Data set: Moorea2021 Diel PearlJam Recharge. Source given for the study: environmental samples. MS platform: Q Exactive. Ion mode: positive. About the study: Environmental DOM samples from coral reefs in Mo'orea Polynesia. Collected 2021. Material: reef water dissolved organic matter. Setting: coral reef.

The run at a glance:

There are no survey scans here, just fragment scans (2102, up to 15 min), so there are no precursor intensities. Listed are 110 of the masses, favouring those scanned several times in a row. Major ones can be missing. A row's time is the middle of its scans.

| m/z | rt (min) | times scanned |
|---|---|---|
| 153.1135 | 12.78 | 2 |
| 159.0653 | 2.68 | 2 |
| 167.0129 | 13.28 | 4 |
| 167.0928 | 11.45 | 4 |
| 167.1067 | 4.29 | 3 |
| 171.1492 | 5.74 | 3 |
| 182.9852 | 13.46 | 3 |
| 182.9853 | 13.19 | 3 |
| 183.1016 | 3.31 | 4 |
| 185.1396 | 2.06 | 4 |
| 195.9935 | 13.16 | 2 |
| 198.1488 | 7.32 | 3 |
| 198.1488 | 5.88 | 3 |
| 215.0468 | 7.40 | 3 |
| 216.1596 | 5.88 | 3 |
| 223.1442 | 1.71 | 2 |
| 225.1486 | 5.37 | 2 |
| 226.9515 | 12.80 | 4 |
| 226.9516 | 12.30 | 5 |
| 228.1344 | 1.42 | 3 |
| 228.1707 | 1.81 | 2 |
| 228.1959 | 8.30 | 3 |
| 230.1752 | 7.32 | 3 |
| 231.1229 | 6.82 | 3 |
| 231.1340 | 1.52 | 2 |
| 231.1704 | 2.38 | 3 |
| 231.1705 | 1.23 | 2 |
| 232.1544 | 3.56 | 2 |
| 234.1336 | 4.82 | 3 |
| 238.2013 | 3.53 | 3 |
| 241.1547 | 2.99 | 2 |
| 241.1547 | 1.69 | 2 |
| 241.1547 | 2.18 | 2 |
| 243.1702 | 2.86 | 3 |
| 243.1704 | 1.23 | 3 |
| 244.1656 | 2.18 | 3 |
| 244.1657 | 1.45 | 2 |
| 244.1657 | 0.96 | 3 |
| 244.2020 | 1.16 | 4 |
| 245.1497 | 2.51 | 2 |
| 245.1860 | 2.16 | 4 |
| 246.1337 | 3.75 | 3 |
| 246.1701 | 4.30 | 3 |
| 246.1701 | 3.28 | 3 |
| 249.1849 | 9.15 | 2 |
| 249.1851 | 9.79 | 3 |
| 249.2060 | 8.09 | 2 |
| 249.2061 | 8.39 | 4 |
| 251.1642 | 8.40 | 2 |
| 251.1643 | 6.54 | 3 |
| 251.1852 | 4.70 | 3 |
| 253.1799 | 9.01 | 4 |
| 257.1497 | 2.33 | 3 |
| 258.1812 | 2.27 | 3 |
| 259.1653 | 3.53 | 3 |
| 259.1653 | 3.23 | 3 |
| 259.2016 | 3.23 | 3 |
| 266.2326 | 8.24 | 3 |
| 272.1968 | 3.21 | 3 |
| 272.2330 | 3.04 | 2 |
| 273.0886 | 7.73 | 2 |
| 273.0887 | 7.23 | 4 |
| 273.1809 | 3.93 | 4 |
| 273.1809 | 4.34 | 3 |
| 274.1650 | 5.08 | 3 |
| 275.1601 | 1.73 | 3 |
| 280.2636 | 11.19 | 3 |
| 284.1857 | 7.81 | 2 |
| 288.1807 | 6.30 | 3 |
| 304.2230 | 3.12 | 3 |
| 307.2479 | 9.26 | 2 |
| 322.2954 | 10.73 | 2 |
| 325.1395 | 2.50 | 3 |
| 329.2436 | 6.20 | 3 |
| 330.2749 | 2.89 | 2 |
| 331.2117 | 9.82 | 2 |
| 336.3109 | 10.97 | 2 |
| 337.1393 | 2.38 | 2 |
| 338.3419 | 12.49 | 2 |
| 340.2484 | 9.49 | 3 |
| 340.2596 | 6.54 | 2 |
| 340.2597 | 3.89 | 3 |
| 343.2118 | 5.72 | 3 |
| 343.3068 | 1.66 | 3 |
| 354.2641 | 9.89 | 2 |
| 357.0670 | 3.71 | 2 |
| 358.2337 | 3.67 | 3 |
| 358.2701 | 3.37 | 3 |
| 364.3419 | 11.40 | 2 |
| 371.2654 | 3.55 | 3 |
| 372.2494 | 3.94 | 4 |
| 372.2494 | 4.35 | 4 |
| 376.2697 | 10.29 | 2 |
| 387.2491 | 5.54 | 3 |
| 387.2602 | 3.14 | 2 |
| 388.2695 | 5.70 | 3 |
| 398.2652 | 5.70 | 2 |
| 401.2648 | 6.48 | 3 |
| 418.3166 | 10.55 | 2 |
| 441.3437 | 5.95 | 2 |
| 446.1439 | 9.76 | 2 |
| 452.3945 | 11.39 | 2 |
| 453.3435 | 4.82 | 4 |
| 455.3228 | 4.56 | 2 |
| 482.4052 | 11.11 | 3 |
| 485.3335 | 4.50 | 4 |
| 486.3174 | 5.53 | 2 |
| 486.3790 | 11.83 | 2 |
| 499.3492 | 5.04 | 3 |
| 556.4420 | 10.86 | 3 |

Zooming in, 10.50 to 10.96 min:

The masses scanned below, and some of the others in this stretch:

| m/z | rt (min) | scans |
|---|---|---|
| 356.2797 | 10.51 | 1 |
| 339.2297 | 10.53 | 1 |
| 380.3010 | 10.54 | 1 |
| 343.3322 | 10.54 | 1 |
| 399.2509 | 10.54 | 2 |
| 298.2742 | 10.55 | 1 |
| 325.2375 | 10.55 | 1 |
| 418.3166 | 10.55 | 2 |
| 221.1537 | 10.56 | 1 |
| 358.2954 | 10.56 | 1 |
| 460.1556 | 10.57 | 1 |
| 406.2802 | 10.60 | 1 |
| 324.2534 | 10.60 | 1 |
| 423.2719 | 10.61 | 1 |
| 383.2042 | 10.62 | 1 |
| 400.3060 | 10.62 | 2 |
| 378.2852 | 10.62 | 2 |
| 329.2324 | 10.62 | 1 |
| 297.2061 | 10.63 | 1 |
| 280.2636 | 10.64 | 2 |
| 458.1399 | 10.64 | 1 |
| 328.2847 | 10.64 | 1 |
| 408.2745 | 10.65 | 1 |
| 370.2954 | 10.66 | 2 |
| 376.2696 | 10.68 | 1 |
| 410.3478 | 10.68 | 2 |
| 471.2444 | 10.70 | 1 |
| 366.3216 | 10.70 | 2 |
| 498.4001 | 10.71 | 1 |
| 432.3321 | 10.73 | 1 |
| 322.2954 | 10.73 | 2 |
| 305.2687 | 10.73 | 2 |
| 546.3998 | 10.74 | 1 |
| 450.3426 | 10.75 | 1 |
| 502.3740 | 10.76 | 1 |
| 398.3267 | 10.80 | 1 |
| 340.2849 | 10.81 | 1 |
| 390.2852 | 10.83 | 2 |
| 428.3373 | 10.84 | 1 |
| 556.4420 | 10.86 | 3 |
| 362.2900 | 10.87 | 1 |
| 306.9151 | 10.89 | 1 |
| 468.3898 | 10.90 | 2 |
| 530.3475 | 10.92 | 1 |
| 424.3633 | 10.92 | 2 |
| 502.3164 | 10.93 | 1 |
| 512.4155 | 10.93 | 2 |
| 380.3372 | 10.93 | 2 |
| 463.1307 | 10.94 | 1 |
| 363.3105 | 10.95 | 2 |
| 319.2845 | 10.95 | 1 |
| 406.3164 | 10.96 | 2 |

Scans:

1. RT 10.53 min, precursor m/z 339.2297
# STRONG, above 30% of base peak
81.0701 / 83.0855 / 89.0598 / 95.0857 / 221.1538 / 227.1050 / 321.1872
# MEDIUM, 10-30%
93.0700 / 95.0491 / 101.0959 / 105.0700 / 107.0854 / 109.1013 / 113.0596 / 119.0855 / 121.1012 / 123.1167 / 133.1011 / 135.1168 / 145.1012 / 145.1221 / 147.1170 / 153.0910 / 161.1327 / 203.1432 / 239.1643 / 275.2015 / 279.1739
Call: Best ion formula, uncertain: C16H36O5P+. This scan alone may not settle the call.
Peak assignments: 227.1050: C8H20O5P+ (loss of C8H16) | 221.1538: C14H21O2+ | 203.1432: C14H19O+ | 161.1327: C12H17+ | 153.0910: C9H13O2+ | 147.1170: C11H15+ | 145.1221: C8H17O2+ (loss of C8H19O3P) | 145.1012: C11H13+ | 135.1168: C10H15+ | 133.1011: C10H13+ | 123.1167: C9H15+ | 121.1012: C9H13+ | 119.0855: C9H11+ | 113.0596: C6H9O2+ | 109.1013: C8H13+ | 107.0854: C8H11+ | 105.0700: C8H9+ | 101.0959: C6H13O+ | 95.0857: C7H11+ | 95.0491: C6H7O+ | 93.0700: C7H9+ | 89.0598: C4H9O2+ | 83.0855: C6H11+ | 81.0701: C6H9+

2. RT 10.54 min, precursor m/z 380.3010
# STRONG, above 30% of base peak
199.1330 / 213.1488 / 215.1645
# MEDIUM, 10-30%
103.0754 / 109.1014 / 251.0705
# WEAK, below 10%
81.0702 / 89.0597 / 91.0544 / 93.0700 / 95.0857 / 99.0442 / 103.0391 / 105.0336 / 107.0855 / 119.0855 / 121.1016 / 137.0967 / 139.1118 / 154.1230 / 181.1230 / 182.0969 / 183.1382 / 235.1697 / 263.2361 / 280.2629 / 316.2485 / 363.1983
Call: Likely formula C19H38O6 ([M+NH4]+, ion C19H42NO6+).

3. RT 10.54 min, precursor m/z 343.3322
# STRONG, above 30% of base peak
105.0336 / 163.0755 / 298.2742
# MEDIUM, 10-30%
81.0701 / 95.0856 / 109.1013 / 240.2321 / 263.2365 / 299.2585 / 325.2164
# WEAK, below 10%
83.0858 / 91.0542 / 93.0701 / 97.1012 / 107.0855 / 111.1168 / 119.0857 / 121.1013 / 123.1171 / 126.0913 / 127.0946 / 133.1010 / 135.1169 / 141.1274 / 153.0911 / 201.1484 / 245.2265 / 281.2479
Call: Neutral losses: C2H7N to 298.2742. Small ions: 141.1274 C9H17O+, 126.0913 C7H12NO+, 123.1171 C9H15+, 109.1013 C8H13+, 107.0855 C8H11+, 97.1012 C7H13+, 95.0856 C7H11+, 91.0542 C7H7+, 83.0858 C6H11+, 81.0701 C6H9+. Tentative formulas, best first: C20H43N2O2+ 0.46. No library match.

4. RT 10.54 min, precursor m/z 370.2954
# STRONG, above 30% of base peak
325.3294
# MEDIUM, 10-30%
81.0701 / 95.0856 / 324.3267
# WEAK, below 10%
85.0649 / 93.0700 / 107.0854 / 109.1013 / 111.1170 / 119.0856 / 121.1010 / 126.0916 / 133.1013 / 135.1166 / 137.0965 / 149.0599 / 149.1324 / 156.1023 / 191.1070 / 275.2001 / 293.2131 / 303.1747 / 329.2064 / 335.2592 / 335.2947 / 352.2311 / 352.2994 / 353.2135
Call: Likely formula C21H36O4 ([M+NH4]+, ion C21H40NO4+).

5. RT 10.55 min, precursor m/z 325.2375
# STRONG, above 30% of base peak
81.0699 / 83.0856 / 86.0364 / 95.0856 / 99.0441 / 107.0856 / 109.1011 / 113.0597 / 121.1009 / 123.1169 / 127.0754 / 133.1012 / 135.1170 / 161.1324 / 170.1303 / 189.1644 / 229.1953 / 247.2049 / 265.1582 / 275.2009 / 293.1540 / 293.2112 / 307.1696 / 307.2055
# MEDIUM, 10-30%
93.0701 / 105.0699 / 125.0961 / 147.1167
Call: Likely formula C19H32O4 ([M+H]+, ion C19H33O4+).
Peak assignments: 293.2112: C18H29O3+ (loss of CH4O) | 275.2009: C18H27O2+ | 247.2049: C17H27O+ (loss of C2H6O3) | 229.1953: C17H25+ | 189.1644: C14H21+ (loss of C5H12O4) | 161.1324: C12H17+ (loss of C7H16O4) | 147.1167: C11H15+ (loss of C8H18O4) | 135.1170: C10H15+ (loss of C9H18O4) | 133.1012: C10H13+ (loss of C9H20O4) | 127.0754: C7H11O2+ (loss of C12H22O2) | 125.0961: C8H13O+ | 123.1169: C9H15+ | 121.1009: C9H13+ | 113.0597: C6H9O2+ | 109.1011: C8H13+ | 107.0856: C8H11+ | 105.0699: C8H9+ | 99.0441: C5H7O2+ | 95.0856: C7H11+ | 93.0701: C7H9+ | 83.0856: C6H11+ | 81.0699: C6H9+

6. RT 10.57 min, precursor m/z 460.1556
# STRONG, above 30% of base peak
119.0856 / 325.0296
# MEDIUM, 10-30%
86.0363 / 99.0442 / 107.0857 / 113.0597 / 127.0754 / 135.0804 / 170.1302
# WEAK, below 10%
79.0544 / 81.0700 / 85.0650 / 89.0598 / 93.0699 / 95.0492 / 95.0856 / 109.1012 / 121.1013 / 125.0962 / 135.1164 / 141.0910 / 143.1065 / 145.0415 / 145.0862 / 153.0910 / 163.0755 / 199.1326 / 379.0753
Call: Small ions: 143.1065 C8H15O2+, 135.0804 C9H11O+, 127.0754 C7H11O2+, 121.1013 C9H13+, 119.0856 C9H11+, 113.0597 C6H9O2+, 107.0857 C8H11+, 99.0442 C5H7O2+, 95.0856 C7H11+, 95.0492 C6H7O+, 93.0699 C7H9+, 85.0650 C5H9O+, 81.0700 C6H9+. No formula scored well. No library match.

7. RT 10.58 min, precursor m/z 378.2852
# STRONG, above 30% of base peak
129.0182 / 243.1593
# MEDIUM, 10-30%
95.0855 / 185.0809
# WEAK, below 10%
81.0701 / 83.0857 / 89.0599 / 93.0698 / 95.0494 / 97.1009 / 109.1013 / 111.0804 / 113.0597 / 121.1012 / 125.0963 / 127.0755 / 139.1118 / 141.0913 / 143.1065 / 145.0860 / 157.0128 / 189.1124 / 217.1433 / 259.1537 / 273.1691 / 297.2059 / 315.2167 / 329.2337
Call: Small ions: 139.1118 C9H15O+, 129.0182 C5H5O4+, 121.1012 C9H13+, 113.0597 C6H9O2+, 109.1013 C8H13+, 95.0855 C7H11+, 81.0701 C6H9+. No formula scored well. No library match.

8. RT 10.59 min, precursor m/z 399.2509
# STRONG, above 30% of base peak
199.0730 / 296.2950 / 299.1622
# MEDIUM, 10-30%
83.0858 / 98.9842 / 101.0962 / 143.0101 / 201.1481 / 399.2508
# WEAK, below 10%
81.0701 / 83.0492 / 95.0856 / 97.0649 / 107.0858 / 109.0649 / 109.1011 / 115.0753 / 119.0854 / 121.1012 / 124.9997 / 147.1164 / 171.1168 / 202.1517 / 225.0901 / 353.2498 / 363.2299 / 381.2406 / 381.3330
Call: Likely Tri(butoxyethyl)phosphate, CCCCOCCOP(=O)(OCCOCCCC)OCCOCCCC (C18H39O7P, [M+H]+).
Candidates for C18H39O7P [M+H]+, with the chance of each: Tri(butoxyethyl)phosphate, CCCCOCCOP(=O)(OCCOCCCC)OCCOCCCC (0.89) | other (0.11)
Peak assignments: 399.2508: C18H40O7P+ (precursor) | 381.2406: C18H38O6P+ (loss of H2O) | 363.2299: C18H36O5P+ (loss of 2 H2O) | 299.1622: C12H28O6P+ from *OP(=O)(OCCOCCCC)OCCOCCCC | 201.1481: C11H21O3+ | 199.0730: C6H16O5P+ | 143.0101: C2H8O5P+ | 124.9997: C2H6O4P+ | 121.1012: C9H13+ | 119.0854: C9H11+ | 109.1011: C8H13+ | 109.0649: C7H9O+ | 101.0962: C6H13O+ from *CCOCCCC | 98.9842: H4O4P+ | 95.0856: C7H11+ | 83.0858: C6H11+ | 81.0701: C6H9+

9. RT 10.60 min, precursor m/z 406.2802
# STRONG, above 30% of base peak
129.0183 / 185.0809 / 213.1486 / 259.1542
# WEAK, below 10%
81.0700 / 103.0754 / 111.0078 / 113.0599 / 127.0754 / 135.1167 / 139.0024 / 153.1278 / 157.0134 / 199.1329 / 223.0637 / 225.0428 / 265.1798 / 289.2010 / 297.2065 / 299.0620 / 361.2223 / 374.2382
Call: [M+NH4]+ of C20H36O7; a weak lead is CCCCCCOC(=O)C(O)(CC(=O)OCCCC)CC(=O)OCCCC or something close to it. Likely class: Carboxylic acids and derivatives.
Candidates for C20H36O7 [M+NH4]+, with the chance of each: CCCCCCOC(=O)C(O)(CC(=O)OCCCC)CC(=O)OCCCC (0.18) | CCCCCCOC(=O)CC(O)(CC(=O)OCCCC)C(=O)OCCCC (in silico) (0.04) | other (0.78)
Peak assignments: 259.1542: C13H23O5+ (loss of C7H17NO2) | 213.1486: C12H21O3+ (loss of C8H19NO4) | 199.1329: C11H19O3+ | 185.0809: C9H13O4+ | 157.0134: C6H5O5+ | 129.0183: C5H5O4+ | 127.0754: C7H11O2+ | 111.0078: C5H3O3+

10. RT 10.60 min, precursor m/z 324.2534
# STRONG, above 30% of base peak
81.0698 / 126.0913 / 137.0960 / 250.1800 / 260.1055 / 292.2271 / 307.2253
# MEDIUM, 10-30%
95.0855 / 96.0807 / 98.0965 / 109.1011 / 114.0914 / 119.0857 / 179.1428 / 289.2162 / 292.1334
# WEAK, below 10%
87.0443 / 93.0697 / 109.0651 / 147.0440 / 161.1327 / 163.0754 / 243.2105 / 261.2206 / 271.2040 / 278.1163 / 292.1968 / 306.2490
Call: Composition C19H34NO3+; not identified further.
Peak assignments: 292.2271: C18H30NO2+ (loss of CH4O) | 289.2162: C19H29O2+ (loss of H2O + NH3) | 261.2206: C18H29O+ (loss of CH5NO2) | 250.1800: C15H24NO2+ (loss of C4H10O) | 243.2105: C18H27+ | 179.1428: C12H19O+ (loss of C7H15NO2) | 163.0754: C10H11O2+ | 161.1327: C12H17+ (loss of C7H17NO3) | 147.0440: C9H7O2+ | 137.0960: C9H13O+ (loss of C10H21NO2) | 126.0913: C7H12NO+ (loss of C12H22O2) | 119.0857: C9H11+ | 114.0914: C6H12NO+ | 109.1011: C8H13+ | 109.0651: C7H9O+ | 98.0965: C6H12N+ | 96.0807: C6H10N+ | 95.0855: C7H11+ | 93.0697: C7H9+ | 87.0443: C4H7O2+ | 81.0698: C6H9+

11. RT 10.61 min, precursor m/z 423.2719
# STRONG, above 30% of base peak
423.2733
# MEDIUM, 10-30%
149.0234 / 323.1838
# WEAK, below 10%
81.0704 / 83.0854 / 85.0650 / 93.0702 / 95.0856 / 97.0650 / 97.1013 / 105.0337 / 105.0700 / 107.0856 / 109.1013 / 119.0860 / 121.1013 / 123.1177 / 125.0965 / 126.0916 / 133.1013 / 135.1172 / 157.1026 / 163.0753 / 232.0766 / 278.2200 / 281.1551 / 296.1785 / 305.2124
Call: Small ions: 135.1172 C10H15+, 133.1013 C10H13+, 126.0916 C7H12NO+, 125.0965 C8H13O+, 121.1013 C9H13+, 119.0860 C9H11+, 109.1013 C8H13+, 107.0856 C8H11+, 105.0700 C8H9+, 97.1013 C7H13+, 97.0650 C6H9O+, 95.0856 C7H11+, 93.0702 C7H9+, 85.0650 C5H9O+, 83.0854 C6H11+, 81.0704 C6H9+. No formula scored well. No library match.

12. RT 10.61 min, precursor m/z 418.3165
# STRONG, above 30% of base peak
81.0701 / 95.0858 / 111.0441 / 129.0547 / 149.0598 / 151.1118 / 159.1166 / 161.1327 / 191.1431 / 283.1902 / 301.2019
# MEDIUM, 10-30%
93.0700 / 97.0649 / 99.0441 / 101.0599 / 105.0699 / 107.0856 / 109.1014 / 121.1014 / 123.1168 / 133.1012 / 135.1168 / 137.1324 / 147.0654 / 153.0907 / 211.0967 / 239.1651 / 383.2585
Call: Best ion formula, uncertain: C22H44NO6+. This ion alone may not settle the call.
Peak assignments: 301.2019: C16H29O5+ (loss of C6H15NO) | 211.0967: C11H15O4+ | 191.1431: C13H19O+ | 161.1327: C12H17+ | 159.1166: C12H15+ | 153.0907: C9H13O2+ | 151.1118: C10H15O+ | 149.0598: C9H9O2+ | 147.0654: C6H11O4+ | 137.1324: C10H17+ | 135.1168: C10H15+ | 133.1012: C10H13+ | 129.0547: C6H9O3+ | 123.1168: C9H15+ | 121.1014: C9H13+ | 111.0441: C6H7O2+ | 109.1014: C8H13+ | 107.0856: C8H11+ | 105.0699: C8H9+ | 101.0599: C5H9O2+ | 99.0441: C5H7O2+ | 97.0649: C6H9O+ | 95.0858: C7H11+ | 93.0700: C7H9+ | 81.0701: C6H9+

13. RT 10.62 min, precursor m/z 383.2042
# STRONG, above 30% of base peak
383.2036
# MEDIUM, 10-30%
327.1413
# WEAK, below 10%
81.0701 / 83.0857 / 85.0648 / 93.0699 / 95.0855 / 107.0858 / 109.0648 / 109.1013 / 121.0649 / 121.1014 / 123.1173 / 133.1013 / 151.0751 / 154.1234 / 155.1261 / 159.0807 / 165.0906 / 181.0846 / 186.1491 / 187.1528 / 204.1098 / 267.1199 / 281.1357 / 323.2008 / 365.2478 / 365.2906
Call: Likely Tributyl citrate, CCCCOC(=O)CC(O)(CC(=O)OCCCC)C(=O)OCCCC (C18H32O7, [M+Na]+). This ion alone may not settle the call.
Peak assignments: 383.2036: C18H32NaO7+ (precursor) | 327.1413: C14H24NaO7+ (loss of C4H8) | 281.1357: C13H22NaO5+ (loss of C5H10O2) | 267.1199: C12H20NaO5+ (loss of C6H12O2) | 165.0906: C10H13O2+ | 159.0807: C11H11O+ | 151.0751: C9H11O2+ | 133.1013: C10H13+ | 123.1173: C9H15+ | 121.1014: C9H13+ | 121.0649: C8H9O+ | 109.1013: C8H13+ | 109.0648: C7H9O+ | 107.0858: C8H11+ | 95.0855: C7H11+ | 93.0699: C7H9+ | 85.0648: C5H9O+ | 83.0857: C6H11+ | 81.0701: C6H9+

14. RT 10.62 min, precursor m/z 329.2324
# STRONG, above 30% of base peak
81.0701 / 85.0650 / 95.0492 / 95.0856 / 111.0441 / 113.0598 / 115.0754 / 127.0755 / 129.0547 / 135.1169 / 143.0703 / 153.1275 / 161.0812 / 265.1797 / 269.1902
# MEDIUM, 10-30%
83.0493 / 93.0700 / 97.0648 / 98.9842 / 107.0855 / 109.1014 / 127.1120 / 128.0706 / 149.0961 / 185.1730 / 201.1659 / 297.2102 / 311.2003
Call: Likely formula C18H32O5 ([M+H]+, ion C18H33O5+).
Peak assignments: 265.1797: C16H25O3+ | 161.0812: C7H13O4+ (loss of C11H20O) | 153.1275: C10H17O+ (loss of C8H16O4) | 149.0961: C10H13O+ | 143.0703: C7H11O3+ (loss of C11H22O2) | 135.1169: C10H15+ (loss of C8H18O5) | 129.0547: C6H9O3+ | 127.1120: C8H15O+ | 127.0755: C7H11O2+ | 115.0754: C6H11O2+ | 113.0598: C6H9O2+ | 111.0441: C6H7O2+ | 109.1014: C8H13+ | 107.0855: C8H11+ | 97.0648: C6H9O+ | 95.0856: C7H11+ | 95.0492: C6H7O+ | 93.0700: C7H9+ | 85.0650: C5H9O+ | 83.0493: C5H7O+ | 81.0701: C6H9+

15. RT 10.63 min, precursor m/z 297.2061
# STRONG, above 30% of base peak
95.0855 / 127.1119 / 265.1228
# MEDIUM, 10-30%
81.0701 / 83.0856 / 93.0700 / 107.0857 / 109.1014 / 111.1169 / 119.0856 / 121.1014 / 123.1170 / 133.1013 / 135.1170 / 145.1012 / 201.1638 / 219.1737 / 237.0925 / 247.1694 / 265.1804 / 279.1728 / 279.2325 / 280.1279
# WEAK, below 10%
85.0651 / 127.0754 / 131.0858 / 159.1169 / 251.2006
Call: Best ion formula, uncertain: C17H29O4+.
Peak assignments: 265.1804: C16H25O3+ (loss of CH4O) | 251.2006: C16H27O2+ (loss of CH2O2) | 247.1694: C16H23O2+ | 219.1737: C15H23O+ (loss of C2H6O3) | 201.1638: C15H21+ | 159.1169: C12H15+ | 145.1012: C11H13+ | 135.1170: C10H15+ (loss of C7H14O4) | 133.1013: C10H13+ (loss of C7H16O4) | 131.0858: C10H11+ | 127.1119: C8H15O+ (loss of C9H14O3) | 127.0754: C7H11O2+ (loss of C10H18O2) | 123.1170: C9H15+ (loss of C8H14O4) | 121.1014: C9H13+ (loss of C8H16O4) | 119.0856: C9H11+ (loss of C8H18O4) | 111.1169: C8H15+ (loss of C9H14O4) | 109.1014: C8H13+ (loss of C9H16O4) | 107.0857: C8H11+ (loss of C9H18O4) | 95.0855: C7H11+ | 93.0700: C7H9+ | 85.0651: C5H9O+ | 83.0856: C6H11+ | 81.0701: C6H9+

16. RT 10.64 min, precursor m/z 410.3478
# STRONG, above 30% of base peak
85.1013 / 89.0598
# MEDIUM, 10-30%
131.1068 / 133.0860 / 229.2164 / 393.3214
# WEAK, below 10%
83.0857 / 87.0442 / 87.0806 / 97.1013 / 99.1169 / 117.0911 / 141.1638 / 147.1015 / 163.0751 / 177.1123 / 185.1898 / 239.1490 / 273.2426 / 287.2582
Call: [M+NH4]+ of C21H44O6; a weak lead is 2-[2-[2-[2-(2-undecoxyethoxy)ethoxy]ethoxy]ethoxy]ethanol, CCCCCCCCCCCOCCOCCOCCOCCOCCO or something close to it. Likely class: Organooxygen compounds.
Peak assignments: 393.3214: C21H45O6+ (loss of NH3) | 239.1490: C10H23O6+ (loss of C11H25N) | 147.1015: C7H15O3+ | 141.1638: C10H21+ | 131.1068: C7H15O2+ | 99.1169: C7H15+ | 87.0442: C4H7O2+ | 85.1013: C6H13+ | 83.0857: C6H11+

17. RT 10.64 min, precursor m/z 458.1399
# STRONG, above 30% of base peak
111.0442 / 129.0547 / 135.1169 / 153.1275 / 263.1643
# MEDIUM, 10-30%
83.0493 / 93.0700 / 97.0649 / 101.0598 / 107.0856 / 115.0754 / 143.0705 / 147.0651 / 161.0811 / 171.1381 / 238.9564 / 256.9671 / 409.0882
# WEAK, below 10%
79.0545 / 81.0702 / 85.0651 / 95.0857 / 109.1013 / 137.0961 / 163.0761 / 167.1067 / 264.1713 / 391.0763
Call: Small ions: 171.1381 C10H19O2+, 161.0811 C7H13O4+, 153.1275 C10H17O+, 143.0705 C7H11O3+, 137.0961 C9H13O+, 135.1169 C10H15+, 129.0547 C6H9O3+, 115.0754 C6H11O2+, 111.0442 C6H7O2+, 109.1013 C8H13+, 107.0856 C8H11+, 101.0598 C5H9O2+, 97.0649 C6H9O+, 95.0857 C7H11+, 93.0700 C7H9+, 85.0651 C5H9O+, 83.0493 C5H7O+, 81.0702 C6H9+, 79.0545 C6H7+. No formula scored well. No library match.

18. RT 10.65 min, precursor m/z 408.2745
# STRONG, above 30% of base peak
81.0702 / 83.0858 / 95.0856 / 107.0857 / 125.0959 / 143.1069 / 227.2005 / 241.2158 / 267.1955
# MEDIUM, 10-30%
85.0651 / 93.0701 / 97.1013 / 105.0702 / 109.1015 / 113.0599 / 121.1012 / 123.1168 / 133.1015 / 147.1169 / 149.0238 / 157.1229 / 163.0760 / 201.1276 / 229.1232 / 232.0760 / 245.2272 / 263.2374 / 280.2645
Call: Composition C23H38NO5+; not identified further.
Peak assignments: 280.2645: C18H34NO+ (loss of C5H4O4) | 267.1955: C16H27O3+ (loss of C7H11NO2) | 263.2374: C18H31O+ (loss of C5H7NO4) | 245.2272: C18H29+ (loss of C5H9NO5) | 241.2158: C15H29O2+ (loss of C8H9NO3) | 227.2005: C14H27O2+ (loss of C9H11NO3) | 201.1276: C14H17O+ | 163.0760: C10H11O2+ | 157.1229: C9H17O2+ | 149.0238: C8H5O3+ | 147.1169: C11H15+ | 143.1069: C8H15O2+ | 133.1015: C10H13+ | 125.0959: C8H13O+ | 123.1168: C9H15+ | 121.1012: C9H13+ | 113.0599: C6H9O2+ | 109.1015: C8H13+ | 107.0857: C8H11+ | 105.0702: C8H9+ | 97.1013: C7H13+ | 95.0856: C7H11+ | 93.0701: C7H9+ | 85.0651: C5H9O+ | 83.0858: C6H11+ | 81.0702: C6H9+

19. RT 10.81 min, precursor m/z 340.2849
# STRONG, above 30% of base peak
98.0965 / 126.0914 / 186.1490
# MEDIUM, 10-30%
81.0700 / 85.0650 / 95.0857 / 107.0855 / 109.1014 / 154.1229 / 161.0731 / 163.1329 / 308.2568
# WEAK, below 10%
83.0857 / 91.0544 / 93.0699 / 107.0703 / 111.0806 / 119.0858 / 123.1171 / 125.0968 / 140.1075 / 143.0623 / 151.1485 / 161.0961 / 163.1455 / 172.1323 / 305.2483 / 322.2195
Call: Composition C20H38NO3+; not identified further.
Peak assignments: 305.2483: C20H33O2+ (loss of H2O + NH3) | 186.1490: C10H20NO2+ (loss of C10H18O) | 163.1329: C8H19O3+ (loss of C12H19N) | 161.0961: C11H13O+ | 154.1229: C9H16NO+ (loss of C11H22O2) | 126.0914: C7H12NO+ | 125.0968: C8H13O+ | 123.1171: C9H15+ | 119.0858: C9H11+ | 111.0806: C7H11O+ | 109.1014: C8H13+ | 107.0855: C8H11+ | 107.0703: C4H11O3+ | 98.0965: C6H12N+ | 95.0857: C7H11+ | 91.0544: C7H7+ | 85.0650: C5H9O+ | 83.0857: C6H11+ | 81.0700: C6H9+

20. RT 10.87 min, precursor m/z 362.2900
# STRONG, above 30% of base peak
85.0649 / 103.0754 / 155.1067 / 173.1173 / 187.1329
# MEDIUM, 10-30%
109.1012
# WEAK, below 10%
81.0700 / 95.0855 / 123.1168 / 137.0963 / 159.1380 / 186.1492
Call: Likely formula C19H36O5 ([M+NH4]+, ion C19H40NO5+).
Peak assignments: 187.1329: C10H19O3+ (loss of C9H21NO2) | 173.1173: C9H17O3+ (loss of C10H23NO2) | 155.1067: C9H15O2+ | 123.1168: C9H15+ | 109.1012: C8H13+ | 103.0754: C5H11O2+ | 85.0649: C5H9O+

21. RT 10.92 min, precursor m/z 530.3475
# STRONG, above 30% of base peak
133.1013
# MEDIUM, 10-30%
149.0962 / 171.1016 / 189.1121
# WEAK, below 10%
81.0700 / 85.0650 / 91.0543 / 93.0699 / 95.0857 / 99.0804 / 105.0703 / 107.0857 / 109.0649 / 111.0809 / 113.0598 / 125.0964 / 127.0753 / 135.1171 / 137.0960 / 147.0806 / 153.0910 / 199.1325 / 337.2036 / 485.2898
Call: Composition C31H48NO6+; not identified further. Likely class: Benzene and substituted derivatives.
Peak assignments: 189.1121: C9H17O4+ | 171.1016: C9H15O3+ | 153.0910: C9H13O2+ | 149.0962: C10H13O+ | 133.1013: C10H13+ | 127.0753: C7H11O2+ | 111.0809: C7H11O+ | 95.0857: C7H11+ | 91.0543: C7H7+ | 85.0650: C5H9O+ | 81.0700: C6H9+

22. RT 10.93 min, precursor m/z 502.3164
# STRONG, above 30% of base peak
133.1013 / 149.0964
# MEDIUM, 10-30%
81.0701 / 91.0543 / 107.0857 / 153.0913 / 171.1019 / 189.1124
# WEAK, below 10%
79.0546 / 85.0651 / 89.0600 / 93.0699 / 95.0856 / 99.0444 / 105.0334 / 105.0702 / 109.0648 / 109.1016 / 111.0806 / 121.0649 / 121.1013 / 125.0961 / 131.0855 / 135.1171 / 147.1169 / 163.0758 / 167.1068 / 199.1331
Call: Composition C29H44NO6+; not identified further. Likely class: Benzene and substituted derivatives.
Peak assignments: 199.1331: C11H19O3+ | 189.1124: C9H17O4+ | 171.1019: C9H15O3+ | 167.1068: C10H15O2+ | 163.0758: C10H11O2+ | 153.0913: C9H13O2+ | 149.0964: C10H13O+ | 147.1169: C11H15+ | 135.1171: C10H15+ | 133.1013: C10H13+ | 131.0855: C10H11+ | 125.0961: C8H13O+ | 121.1013: C9H13+ | 121.0649: C8H9O+ | 111.0806: C7H11O+ | 109.1016: C8H13+ | 109.0648: C7H9O+ | 107.0857: C8H11+ | 105.0702: C8H9+ | 105.0334: C7H5O+ | 99.0444: C5H7O2+ | 95.0856: C7H11+ | 93.0699: C7H9+ | 91.0543: C7H7+ | 85.0651: C5H9O+ | 81.0701: C6H9+ | 79.0546: C6H7+

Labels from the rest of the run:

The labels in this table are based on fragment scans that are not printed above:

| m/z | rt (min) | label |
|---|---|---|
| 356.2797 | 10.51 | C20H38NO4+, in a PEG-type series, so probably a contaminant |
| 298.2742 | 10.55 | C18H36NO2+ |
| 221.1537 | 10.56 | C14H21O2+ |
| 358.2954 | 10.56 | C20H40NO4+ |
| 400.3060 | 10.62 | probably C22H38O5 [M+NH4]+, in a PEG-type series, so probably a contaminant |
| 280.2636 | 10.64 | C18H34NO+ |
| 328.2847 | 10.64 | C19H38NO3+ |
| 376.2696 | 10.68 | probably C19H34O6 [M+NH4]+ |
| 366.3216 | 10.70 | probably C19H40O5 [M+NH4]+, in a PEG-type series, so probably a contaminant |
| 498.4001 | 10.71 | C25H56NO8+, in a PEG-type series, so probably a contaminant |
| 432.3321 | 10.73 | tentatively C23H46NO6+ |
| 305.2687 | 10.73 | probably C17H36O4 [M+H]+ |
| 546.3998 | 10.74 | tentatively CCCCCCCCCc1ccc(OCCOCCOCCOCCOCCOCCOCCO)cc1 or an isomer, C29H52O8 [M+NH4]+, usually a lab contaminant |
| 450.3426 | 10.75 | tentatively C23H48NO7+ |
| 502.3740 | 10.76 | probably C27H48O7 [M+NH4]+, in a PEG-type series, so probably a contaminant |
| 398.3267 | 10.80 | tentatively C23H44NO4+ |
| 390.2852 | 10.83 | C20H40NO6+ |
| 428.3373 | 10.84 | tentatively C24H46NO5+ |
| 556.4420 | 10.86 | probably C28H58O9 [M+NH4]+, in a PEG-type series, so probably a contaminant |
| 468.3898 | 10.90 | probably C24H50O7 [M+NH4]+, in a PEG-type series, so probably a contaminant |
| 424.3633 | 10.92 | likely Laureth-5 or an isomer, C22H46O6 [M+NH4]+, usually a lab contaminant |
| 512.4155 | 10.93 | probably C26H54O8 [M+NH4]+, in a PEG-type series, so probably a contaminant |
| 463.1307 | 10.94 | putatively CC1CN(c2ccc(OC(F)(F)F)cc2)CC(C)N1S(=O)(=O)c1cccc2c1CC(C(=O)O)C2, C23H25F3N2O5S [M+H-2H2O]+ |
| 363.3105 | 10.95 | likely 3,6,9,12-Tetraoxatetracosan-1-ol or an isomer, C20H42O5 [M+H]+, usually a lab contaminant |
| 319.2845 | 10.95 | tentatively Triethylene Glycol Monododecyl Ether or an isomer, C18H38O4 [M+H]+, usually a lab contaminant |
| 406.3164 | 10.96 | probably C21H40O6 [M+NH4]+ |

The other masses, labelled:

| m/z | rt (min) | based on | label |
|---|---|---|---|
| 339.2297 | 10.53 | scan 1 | tentatively C16H36O5P+ |
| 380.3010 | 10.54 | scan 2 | probably C19H38O6 [M+NH4]+ |
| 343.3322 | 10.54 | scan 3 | not assigned |
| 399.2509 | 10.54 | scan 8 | likely Tri(butoxyethyl)phosphate, C18H39O7P [M+H]+, usually a lab contaminant |
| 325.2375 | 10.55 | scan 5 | probably C19H32O4 [M+H]+ |
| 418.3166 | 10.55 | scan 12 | tentatively C22H44NO6+ |
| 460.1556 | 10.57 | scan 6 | not assigned |
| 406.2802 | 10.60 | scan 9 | tentatively CCCCCCOC(=O)C(O)(CC(=O)OCCCC)CC(=O)OCCCC or an isomer, C20H36O7 [M+NH4]+, usually a lab contaminant |
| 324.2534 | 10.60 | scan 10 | C19H34NO3+ |
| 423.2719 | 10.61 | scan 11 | not assigned |
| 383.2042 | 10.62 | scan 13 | likely Tributyl citrate, C18H32O7 [M+Na]+, usually a lab contaminant |
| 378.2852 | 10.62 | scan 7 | not assigned |
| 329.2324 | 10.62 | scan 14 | probably C18H32O5 [M+H]+ |
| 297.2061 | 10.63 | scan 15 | tentatively C17H29O4+ |
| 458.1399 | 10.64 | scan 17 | not assigned |
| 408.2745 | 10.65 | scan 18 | C23H38NO5+ |
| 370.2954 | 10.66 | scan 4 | probably C21H36O4 [M+NH4]+, in a PEG-type series, so probably a contaminant |
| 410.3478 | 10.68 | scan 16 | tentatively 2-[2-[2-[2-(2-undecoxyethoxy)ethoxy]ethoxy]ethoxy]ethanol or an isomer, C21H44O6 [M+NH4]+, usually a lab contaminant |
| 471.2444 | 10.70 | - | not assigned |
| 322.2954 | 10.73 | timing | probably [M+NH4]+ of the molecule that gives 305.2687 (C17H36O4) |
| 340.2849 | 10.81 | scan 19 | C20H38NO3+ |
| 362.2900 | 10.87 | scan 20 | probably C19H36O5 [M+NH4]+ |
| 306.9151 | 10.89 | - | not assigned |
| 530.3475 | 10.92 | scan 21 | C31H48NO6+ |
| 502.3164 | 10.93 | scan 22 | C29H44NO6+ |
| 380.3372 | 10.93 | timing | probably [M+NH4]+ of the molecule that gives 363.3105 (likely 3,6,9,12-Tetraoxatetracosan-1-ol or an isomer), usually a lab contaminant |

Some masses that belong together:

- At 10.73 min, 2 masses probably come from one molecule, C17H36O4: 305.2687 [M+H]+ and 322.2954 [M+NH4]+.
- At 10.95 min, 2 masses probably come from one molecule, likely 3,6,9,12-Tetraoxatetracosan-1-ol or an isomer (C20H42O5), usually a lab contaminant: 363.3105 [M+H]+ and 380.3372 [M+NH4]+.